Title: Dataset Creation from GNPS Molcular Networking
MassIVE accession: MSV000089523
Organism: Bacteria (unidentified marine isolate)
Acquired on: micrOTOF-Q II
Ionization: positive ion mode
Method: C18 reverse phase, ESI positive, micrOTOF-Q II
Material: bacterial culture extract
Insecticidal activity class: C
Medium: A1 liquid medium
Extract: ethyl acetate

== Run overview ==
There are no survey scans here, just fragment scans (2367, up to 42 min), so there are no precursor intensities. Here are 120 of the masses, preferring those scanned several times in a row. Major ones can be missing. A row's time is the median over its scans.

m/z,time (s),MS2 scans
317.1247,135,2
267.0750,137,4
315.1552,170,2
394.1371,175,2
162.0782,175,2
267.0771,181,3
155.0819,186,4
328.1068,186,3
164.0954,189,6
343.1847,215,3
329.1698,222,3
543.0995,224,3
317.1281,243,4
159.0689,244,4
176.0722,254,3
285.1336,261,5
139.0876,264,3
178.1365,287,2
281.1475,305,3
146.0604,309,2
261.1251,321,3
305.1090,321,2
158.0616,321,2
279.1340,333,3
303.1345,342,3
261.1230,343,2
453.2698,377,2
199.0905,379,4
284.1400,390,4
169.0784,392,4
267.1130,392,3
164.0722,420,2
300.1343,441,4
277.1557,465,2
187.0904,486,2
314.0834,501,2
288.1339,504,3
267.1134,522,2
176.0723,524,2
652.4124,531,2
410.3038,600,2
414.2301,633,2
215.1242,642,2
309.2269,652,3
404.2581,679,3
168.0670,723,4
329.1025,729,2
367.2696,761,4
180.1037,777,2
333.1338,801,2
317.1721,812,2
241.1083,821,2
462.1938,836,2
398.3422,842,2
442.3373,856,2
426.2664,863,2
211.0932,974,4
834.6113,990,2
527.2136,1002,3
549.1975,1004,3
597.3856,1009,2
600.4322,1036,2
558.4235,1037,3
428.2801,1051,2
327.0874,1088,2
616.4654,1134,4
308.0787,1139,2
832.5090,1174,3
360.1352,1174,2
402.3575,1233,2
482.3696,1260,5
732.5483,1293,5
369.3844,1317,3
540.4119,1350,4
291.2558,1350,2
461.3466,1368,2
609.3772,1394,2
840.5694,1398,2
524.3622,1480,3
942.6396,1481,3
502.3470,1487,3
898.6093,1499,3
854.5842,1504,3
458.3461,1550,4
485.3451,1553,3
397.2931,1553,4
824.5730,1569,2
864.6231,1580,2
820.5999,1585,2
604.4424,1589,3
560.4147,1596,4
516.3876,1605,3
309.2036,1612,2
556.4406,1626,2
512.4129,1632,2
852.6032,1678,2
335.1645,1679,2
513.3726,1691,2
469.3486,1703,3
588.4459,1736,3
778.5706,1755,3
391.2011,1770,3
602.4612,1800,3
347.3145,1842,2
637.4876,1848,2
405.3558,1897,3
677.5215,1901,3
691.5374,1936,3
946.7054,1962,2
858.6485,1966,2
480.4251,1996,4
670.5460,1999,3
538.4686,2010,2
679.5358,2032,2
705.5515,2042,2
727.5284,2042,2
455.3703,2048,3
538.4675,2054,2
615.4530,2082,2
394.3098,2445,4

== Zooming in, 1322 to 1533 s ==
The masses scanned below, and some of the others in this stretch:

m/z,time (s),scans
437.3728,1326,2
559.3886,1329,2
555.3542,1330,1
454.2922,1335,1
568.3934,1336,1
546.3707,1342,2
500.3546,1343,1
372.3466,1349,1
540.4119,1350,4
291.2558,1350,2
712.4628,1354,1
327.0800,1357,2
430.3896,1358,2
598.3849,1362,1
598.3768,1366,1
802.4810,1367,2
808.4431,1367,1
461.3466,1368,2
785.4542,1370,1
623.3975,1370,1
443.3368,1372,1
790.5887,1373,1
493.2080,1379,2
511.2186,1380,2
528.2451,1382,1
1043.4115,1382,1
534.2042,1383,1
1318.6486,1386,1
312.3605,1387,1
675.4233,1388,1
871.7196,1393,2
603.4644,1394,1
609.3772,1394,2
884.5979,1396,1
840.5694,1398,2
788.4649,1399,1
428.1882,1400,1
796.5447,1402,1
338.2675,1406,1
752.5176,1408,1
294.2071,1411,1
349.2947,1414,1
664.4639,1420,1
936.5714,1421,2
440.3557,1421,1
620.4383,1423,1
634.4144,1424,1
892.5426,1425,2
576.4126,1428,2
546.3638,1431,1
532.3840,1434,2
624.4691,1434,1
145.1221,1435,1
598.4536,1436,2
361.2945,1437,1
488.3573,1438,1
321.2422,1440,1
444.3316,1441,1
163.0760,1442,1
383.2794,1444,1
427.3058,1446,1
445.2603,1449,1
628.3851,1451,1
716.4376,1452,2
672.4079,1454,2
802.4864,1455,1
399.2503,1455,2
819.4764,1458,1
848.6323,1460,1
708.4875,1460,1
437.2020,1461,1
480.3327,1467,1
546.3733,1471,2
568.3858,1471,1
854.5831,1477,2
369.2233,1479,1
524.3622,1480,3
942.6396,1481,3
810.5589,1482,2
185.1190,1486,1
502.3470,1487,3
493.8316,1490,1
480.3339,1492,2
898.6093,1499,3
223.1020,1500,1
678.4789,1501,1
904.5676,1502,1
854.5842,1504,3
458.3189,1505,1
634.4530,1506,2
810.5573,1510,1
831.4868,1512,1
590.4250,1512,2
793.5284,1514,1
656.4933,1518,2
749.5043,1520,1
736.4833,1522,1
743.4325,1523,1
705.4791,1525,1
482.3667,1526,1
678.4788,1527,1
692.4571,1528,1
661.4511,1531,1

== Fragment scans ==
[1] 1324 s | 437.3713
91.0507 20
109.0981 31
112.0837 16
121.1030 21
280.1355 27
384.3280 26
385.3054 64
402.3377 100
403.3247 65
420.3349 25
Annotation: Tentative composition C24H50N2NaO3+. Another ion of the same compound would help confirm this.

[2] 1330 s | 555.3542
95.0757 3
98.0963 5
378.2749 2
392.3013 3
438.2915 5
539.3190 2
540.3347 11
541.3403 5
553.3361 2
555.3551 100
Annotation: Low-mass fragments fit 98.0963 C6H12N+.

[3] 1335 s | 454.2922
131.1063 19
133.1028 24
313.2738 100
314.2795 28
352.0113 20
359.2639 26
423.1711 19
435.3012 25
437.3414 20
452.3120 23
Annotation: Precursor loses C2H8NO4P to 313.2738.

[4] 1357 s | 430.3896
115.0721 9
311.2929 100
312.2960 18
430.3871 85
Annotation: [M]+ of C25H52NO4; a weak lead is bis(2-hydroxyethyl)-methyl-(2-octadecanoyloxyethyl)azanium, CCCCCCCCCCCCCCCCCC(=O)OCC[N+](C)(CCO)CCO or something close to it. Estimated probability 0.62.
Peak formulas, by exact mass:
  430.3871: C25H52NO4+ precursor
  311.2929: C20H39O2+

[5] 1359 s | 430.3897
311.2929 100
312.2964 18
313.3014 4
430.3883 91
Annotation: [M]+ of C25H52NO4; a weak lead is bis(2-hydroxyethyl)-methyl-(2-octadecanoyloxyethyl)azanium, CCCCCCCCCCCCCCCCCC(=O)OCC[N+](C)(CCO)CCO or something close to it. Estimated probability 0.62.
Peak formulas, by exact mass:
  430.3883: C25H52NO4+ precursor
  311.2929: C20H39O2+

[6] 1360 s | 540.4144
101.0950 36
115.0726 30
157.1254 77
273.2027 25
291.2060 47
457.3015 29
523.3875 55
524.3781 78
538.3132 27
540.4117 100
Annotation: Precursor loses NH3 to 523.3875.

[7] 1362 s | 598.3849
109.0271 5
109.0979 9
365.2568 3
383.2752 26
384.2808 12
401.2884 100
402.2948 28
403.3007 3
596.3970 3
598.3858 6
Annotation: Likely formula C28H52O12 ([M+NH4]+, ion C28H56NO12+). Estimated probability 0.94.
Peak formulas, by exact mass:
  401.2884: C22H41O6+
  109.0271: C6H5O2+

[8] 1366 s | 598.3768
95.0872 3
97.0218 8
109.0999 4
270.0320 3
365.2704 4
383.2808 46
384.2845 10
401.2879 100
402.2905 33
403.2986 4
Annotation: Likely formula C28H52O12 ([M+NH4]+, ion C28H56NO12+). Estimated probability 0.95.
Peak formulas, by exact mass:
  401.2879: C22H41O6+

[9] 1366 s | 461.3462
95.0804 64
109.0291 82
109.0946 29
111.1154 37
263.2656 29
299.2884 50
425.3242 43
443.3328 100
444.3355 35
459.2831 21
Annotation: Precursor loses H2O to 443.3328, 2 H2O to 425.3242, C6H10O5 to 299.2884. Low-mass fragments fit 111.1154 C8H15+.

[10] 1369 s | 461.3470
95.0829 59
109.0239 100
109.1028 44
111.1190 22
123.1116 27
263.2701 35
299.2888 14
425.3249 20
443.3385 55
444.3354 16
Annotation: Tentative composition C25H49O7+. Much of the strong signal is not assigned to this ion.

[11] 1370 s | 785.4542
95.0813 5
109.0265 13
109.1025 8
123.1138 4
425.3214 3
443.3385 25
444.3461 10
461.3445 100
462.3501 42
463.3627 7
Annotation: Precursor loses C12H20O10 to 461.3445. Low-mass fragments fit 109.1025 C8H13+.

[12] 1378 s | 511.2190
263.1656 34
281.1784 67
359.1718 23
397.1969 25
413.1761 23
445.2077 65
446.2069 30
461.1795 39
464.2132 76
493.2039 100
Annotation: Precursor loses H2O to 493.2039.

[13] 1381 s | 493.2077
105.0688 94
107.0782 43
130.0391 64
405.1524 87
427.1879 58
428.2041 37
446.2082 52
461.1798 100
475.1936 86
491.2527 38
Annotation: Precursor loses H2O to 475.1936, CH4O to 461.1798.

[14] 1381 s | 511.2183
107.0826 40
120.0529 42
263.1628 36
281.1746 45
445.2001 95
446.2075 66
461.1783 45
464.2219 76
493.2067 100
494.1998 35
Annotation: Ranked ion formulas (unconfirmed): C31H31N2O5+ 0.21. Precursor loses H2O to 493.2067.

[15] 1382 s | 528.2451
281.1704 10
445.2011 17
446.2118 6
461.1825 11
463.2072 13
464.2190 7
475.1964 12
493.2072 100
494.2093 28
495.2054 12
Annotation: Precursor loses H2O + NH3 to 493.2072.

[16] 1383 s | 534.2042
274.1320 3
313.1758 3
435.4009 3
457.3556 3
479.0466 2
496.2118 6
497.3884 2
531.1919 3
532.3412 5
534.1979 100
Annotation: Unassigned.

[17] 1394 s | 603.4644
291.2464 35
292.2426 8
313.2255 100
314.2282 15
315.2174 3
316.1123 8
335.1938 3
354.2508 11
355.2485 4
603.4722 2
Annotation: Tentative composition C36H60N4NaO2+. Estimated probability 0.63.

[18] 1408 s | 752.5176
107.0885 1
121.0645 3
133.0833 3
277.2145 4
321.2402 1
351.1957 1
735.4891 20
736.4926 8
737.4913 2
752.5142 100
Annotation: Ranked ion formulas (unconfirmed): C44H70N3O7+ 0.11. Precursor loses NH3 to 735.4891.

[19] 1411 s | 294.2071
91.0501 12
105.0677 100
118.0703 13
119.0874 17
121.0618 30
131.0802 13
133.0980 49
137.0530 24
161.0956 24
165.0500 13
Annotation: The ion is C17H28NO3+. Much of the strong signal is not assigned to this ion.

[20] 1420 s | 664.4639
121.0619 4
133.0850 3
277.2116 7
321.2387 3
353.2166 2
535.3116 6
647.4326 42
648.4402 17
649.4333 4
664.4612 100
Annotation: Likely formula C34H62O11 ([M+NH4]+, ion C34H66NO11+). Estimated probability 0.96.
Peak formulas, by exact mass:
  664.4612: C34H66NO11+ precursor
  647.4326: C34H63O11+
  535.3116: C26H47O11+
  353.2166: C16H33O8+
  321.2387: C20H33O3+
  277.2116: C18H29O2+
  133.0850: C6H13O3+
Possible structures for C34H62O11 [M+NH4]+ (probability):
  Oxtoxynol-10, CC(C)(C)CC(C)(C)c1ccc(OCCOCCOCCOCCOCCOCCOCCOCCOCCOCCO)cc1 (48%)
  CCCCCC(C)(C)c1ccc(OCCOCCOCCOCCOCCOCCOCCOCCOCCOCCO)cc1 (7%)
  CCCCCCCCc1ccc(OCCOCCOCCOCCOCCOCCOCCOCCOCCOCCO)cc1 (4%)
  CCCCCCCCc1ccccc1OCCOCCOCCOCCOCCOCCOCCOCCOCCOCCO (4%)
  not listed (37%)

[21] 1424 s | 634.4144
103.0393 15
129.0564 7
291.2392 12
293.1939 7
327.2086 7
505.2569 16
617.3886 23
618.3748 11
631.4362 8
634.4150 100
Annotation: Precursor loses NH3 to 617.3886.

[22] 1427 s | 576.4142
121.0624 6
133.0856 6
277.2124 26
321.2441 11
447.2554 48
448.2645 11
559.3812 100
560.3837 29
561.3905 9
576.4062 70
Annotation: [M+NH4]+ of C30H54O9; best candidate, uncertain: Anapoe-X-114, CC(C)(C)CC(C)(C)c1ccc(OCCOCCOCCOCCOCCOCCOCCOCCO)cc1. Estimated probability 0.63. Likely class: Benzene and substituted derivatives.
Peak formulas, by exact mass:
  576.4062: C30H58NO9+ precursor
  559.3812: C30H55O9+
  447.2554: C22H39O9+
  277.2124: C18H29O2+
  133.0856: C6H13O3+
  121.0624: C8H9O+
Possible structures for C30H54O9 [M+NH4]+ (probability):
  Anapoe-X-114, CC(C)(C)CC(C)(C)c1ccc(OCCOCCOCCOCCOCCOCCOCCOCCO)cc1 (63%)
  not listed (37%)

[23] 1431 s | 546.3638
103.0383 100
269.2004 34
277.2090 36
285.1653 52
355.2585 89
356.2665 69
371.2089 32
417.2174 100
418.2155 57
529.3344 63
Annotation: Precursor loses NH3 to 529.3344.

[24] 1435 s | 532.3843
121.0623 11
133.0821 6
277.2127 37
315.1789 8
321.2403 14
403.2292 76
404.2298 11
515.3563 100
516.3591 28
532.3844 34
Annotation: [M+NH4]+ of C28H50O8; best candidate, uncertain: CC(C)(C)CC(C)(C)c1ccc(OCCOCCOCCOCCOCCOCCOCCO)cc1. Estimated probability 0.63. Likely class: Benzene and substituted derivatives.
Peak formulas, by exact mass:
  532.3844: C28H54NO8+ precursor
  515.3563: C28H51O8+
  403.2292: C20H35O8+
  315.1789: C16H27O6+
  277.2127: C18H29O2+
Possible structures for C28H50O8 [M+NH4]+ (probability):
  CC(C)(C)CC(C)(C)c1ccc(OCCOCCOCCOCCOCCOCCOCCO)cc1 (63%)
  CCCCCC(C)(C)c1ccc(OCCOCCOCCOCCOCCOCCOCCO)cc1 (3%)
  not listed (34%)

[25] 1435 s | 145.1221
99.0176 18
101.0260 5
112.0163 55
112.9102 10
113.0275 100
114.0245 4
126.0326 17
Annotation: Tentative composition C8H17O2+. Much of the strong signal is not assigned to this ion.

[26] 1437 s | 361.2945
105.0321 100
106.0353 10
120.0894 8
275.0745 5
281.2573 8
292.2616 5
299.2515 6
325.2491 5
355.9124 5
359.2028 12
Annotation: Ranked ion formulas (unconfirmed): C20H41O5+ 0.11.

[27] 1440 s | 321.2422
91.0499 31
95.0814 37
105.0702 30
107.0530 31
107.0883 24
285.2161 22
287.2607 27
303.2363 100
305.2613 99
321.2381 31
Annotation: The ion is C20H33O3+. Much of the strong signal is not assigned to this ion.

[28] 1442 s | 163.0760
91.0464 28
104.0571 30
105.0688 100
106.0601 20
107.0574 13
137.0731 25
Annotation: Likely formula C10H10O2 ([M+H]+, ion C10H11O2+). Much of the strong signal is not assigned to this ion.

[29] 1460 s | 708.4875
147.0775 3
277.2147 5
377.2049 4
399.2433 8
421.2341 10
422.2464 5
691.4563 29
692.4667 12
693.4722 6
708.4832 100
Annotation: Tentative composition C36H70NO12+. The call may need more than this one scan. Estimated probability 0.63.
Peak formulas, by exact mass:
  708.4832: C36H70NO12+ precursor
  691.4563: C36H67O12+
  377.2049: C25H29O3+
  277.2147: C18H29O2+

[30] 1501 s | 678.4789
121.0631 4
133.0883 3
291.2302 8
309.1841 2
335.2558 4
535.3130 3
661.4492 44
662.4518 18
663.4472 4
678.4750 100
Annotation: The ion is C35H68NO11+. Estimated probability 0.96.
Peak formulas, by exact mass:
  678.4750: C35H68NO11+ precursor
  661.4492: C35H65O11+
  535.3130: C26H47O11+
  335.2558: C21H35O3+
  309.1841: C21H25O2+
  291.2302: C19H31O2+
  121.0631: C8H9O+

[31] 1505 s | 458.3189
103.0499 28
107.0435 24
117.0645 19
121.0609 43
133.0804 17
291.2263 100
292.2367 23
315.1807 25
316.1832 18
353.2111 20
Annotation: Unknown.

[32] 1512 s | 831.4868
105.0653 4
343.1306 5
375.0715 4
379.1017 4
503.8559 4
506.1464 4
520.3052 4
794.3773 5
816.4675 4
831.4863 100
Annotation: Likely formula C41H76O14 ([M+K]+, ion C41H76KO14+). Another ion of the same compound would help confirm this. Estimated probability 0.75.

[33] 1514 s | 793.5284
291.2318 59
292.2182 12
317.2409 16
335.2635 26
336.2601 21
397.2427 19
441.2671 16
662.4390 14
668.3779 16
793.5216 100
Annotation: Comes out with scan 32, and the two masses fit one molecule, C41H76O14, as [M+K]+ there and [M+H]+ here. So this ion is probably C41H77O14+.

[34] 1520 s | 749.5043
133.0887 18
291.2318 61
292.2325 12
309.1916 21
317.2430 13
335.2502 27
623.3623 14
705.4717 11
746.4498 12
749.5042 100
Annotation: Tentative composition C39H73O13+. Another ion of the same compound would help confirm this. Estimated probability 0.77.
Peak formulas, by exact mass:
  749.5042: C39H73O13+ precursor
  705.4717: C37H69O12+
  623.3623: C30H55O13+
  317.2430: C21H33O2+
  309.1916: C14H29O7+
  291.2318: C19H31O2+

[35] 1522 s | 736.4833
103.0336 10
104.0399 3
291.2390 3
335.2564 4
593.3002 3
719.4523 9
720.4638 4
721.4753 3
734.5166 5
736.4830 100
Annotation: Precursor loses NH3 to 719.4523.

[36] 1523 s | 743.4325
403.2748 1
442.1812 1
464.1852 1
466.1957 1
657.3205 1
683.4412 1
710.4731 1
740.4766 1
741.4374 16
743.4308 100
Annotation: Tentative composition C37H68KO12+. Another ion of the same compound would help confirm this.

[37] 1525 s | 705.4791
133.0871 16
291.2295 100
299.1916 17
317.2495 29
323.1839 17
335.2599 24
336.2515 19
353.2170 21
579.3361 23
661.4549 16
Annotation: Tentative composition C37H69O12+. Another ion of the same compound would help confirm this. Estimated probability 0.56.
Peak formulas, by exact mass:
  661.4549: C35H65O11+
  579.3361: C28H51O12+
  353.2170: C16H33O8+
  335.2599: C21H35O3+
  323.1839: C18H27O5+
  317.2495: C21H33O2+
  291.2295: C19H31O2+
  133.0871: C6H13O3+

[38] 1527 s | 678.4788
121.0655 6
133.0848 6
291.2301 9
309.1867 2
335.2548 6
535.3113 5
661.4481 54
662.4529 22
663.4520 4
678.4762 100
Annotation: Likely formula C35H64O11 ([M+NH4]+, ion C35H68NO11+). Estimated probability 0.93.
Peak formulas, by exact mass:
  678.4762: C35H68NO11+ precursor
  661.4481: C35H65O11+
  535.3113: C26H47O11+
  335.2548: C21H35O3+
  291.2301: C19H31O2+
  133.0848: C6H13O3+
  121.0655: C8H9O+
Possible structures for C35H64O11 [M+NH4]+ (probability):
  CCCCCCCCCc1ccc(OCCOCCOCCOCCOCCOCCOCCOCCOCCOCCO)cc1 (49%)
  CC(C)CCCCCCc1ccc(OCCOCCOCCOCCOCCOCCOCCOCCOCCOCCO)cc1 (4%)
  CCCCCCCCCc1ccccc1OCCOCCOCCOCCOCCOCCOCCOCCOCCOCCO (4%)
  CC(C)C(C)CC(C)(C)c1ccc(OCCOCCOCCOCCOCCOCCOCCOCCOCCOCCO)cc1 (4%)
  CCCCCCC(C)(C)c1ccc(OCCOCCOCCOCCOCCOCCOCCOCCOCCOCCO)cc1 (4%)
  not listed (35%)

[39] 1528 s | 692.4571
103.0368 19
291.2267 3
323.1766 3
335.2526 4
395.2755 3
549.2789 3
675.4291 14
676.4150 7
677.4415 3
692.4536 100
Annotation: Precursor loses NH3 to 675.4291. Low-mass fragments fit 103.0368 C4H7O3+.

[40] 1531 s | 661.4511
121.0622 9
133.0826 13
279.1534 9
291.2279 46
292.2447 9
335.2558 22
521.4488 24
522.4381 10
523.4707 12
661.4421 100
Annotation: Comes out with scan 38, and together they fit one molecule, C35H64O11, as [M+NH4]+ there and [M+H]+ here. So this ion is probably C35H65O11+.
Peak formulas, by exact mass:
  661.4421: C35H65O11+ precursor
  521.4488: C33H61O4+
  335.2558: C21H35O3+
  291.2279: C19H31O2+

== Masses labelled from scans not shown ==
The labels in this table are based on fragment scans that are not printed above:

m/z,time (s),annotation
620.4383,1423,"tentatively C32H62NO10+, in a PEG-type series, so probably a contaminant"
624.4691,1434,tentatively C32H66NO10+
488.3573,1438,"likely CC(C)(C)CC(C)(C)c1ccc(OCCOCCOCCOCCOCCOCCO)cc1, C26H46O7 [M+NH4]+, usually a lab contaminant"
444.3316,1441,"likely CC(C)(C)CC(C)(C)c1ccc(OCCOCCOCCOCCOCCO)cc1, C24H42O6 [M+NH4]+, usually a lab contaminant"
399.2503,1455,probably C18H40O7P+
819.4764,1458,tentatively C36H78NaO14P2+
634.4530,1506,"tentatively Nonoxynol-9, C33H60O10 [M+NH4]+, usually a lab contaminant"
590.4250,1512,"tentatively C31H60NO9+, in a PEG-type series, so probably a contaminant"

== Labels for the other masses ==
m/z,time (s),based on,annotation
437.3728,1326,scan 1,tentatively C24H50N2NaO3+
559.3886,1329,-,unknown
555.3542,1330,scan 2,unknown
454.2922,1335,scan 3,unknown
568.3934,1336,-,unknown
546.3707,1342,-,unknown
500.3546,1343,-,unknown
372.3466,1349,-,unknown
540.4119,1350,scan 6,unknown
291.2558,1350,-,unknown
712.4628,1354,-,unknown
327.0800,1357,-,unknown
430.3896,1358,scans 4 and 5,"tentatively bis(2-hydroxyethyl)-methyl-(2-octadecanoyloxyethyl)azanium or an isomer, C25H52NO4 [M]+, usually a lab contaminant"
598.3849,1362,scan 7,probably C28H52O12 [M+NH4]+
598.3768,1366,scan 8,probably C28H52O12 [M+NH4]+
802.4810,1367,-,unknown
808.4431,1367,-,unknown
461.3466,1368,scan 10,tentatively C25H49O7+ (the spectrum may be mixed)
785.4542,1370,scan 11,unknown
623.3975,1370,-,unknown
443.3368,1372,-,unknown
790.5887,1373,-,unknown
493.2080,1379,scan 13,unknown
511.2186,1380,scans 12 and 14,unknown
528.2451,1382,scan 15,unknown
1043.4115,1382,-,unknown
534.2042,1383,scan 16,unknown
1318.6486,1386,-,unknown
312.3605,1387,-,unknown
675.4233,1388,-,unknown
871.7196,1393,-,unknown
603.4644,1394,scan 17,tentatively C36H60N4NaO2+
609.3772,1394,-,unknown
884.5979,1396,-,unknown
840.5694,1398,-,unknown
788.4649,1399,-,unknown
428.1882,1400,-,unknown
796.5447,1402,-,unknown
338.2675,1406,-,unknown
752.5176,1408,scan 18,unknown
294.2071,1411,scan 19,probably C17H28NO3+ (the spectrum may be mixed)
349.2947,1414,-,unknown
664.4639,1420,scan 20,"probably C34H62O11 [M+NH4]+, in a PEG-type series, so probably a contaminant"
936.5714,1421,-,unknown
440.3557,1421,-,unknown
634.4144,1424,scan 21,unknown
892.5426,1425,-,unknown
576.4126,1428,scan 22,"tentatively Anapoe-X-114, C30H54O9 [M+NH4]+, usually a lab contaminant"
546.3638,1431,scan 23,unknown
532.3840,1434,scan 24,"tentatively CC(C)(C)CC(C)(C)c1ccc(OCCOCCOCCOCCOCCOCCOCCO)cc1, C28H50O8 [M+NH4]+, usually a lab contaminant"
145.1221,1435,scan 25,tentatively C8H17O2+ (the spectrum may be mixed)
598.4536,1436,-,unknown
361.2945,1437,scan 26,unknown
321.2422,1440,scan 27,probably C20H33O3+ (the spectrum may be mixed)
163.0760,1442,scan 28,probably C10H10O2 [M+H]+ (the spectrum may be mixed)
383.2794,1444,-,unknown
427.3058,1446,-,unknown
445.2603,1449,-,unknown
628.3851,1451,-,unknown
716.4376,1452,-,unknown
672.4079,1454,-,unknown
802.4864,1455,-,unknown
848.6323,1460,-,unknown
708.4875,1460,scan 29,tentatively C36H70NO12+
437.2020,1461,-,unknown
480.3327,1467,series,"probably an ethoxylated polymer, one of a series with steps of C2H4O"
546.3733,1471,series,"probably an ethoxylated polymer, one of a series with steps of C2H4O"
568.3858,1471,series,"probably an ethoxylated polymer, one of a series with steps of C2H4O"
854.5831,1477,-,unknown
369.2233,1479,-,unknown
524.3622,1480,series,"probably an ethoxylated polymer, one of a series with steps of C2H4O"
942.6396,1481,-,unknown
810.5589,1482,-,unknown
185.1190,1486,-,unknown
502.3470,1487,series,"probably an ethoxylated polymer, one of a series with steps of C2H4O"
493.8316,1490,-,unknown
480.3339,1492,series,"probably an ethoxylated polymer, one of a series with steps of C2H4O"
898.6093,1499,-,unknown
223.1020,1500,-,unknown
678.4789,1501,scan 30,C35H68NO11+
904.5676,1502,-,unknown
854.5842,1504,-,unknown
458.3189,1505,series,"probably an ethoxylated polymer, one of a series with steps of C2H4O"
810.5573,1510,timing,probably [M+NH4]+ of the molecule that gives 831.4868 (C41H76O14)
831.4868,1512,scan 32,probably C41H76O14 [M+K]+
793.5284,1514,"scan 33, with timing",probably [M+H]+ of the molecule that gives 831.4868 (C41H76O14)
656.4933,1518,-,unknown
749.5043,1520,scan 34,tentatively C39H73O13+
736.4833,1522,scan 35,unknown
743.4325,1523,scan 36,tentatively C37H68KO12+
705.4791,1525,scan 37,tentatively C37H69O12+
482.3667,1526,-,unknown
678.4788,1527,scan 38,"probably C35H64O11 [M+NH4]+, in a PEG-type series, so probably a contaminant"
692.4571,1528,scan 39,unknown
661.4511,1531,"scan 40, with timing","probably [M+H]+ of the molecule that gives 678.4788 (C35H64O11), in a PEG-type series, so probably a contaminant"

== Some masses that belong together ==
- At 1512 s, 3 masses probably come from one molecule, C41H76O14: 831.4868 [M+K]+, 793.5284 [M+H]+ and 810.5573 [M+NH4]+.
- At 1527 s, 2 masses probably come from one molecule, C35H64O11, in a PEG-type series, so probably a contaminant: 678.4788 [M+NH4]+ and 661.4511 [M+H]+.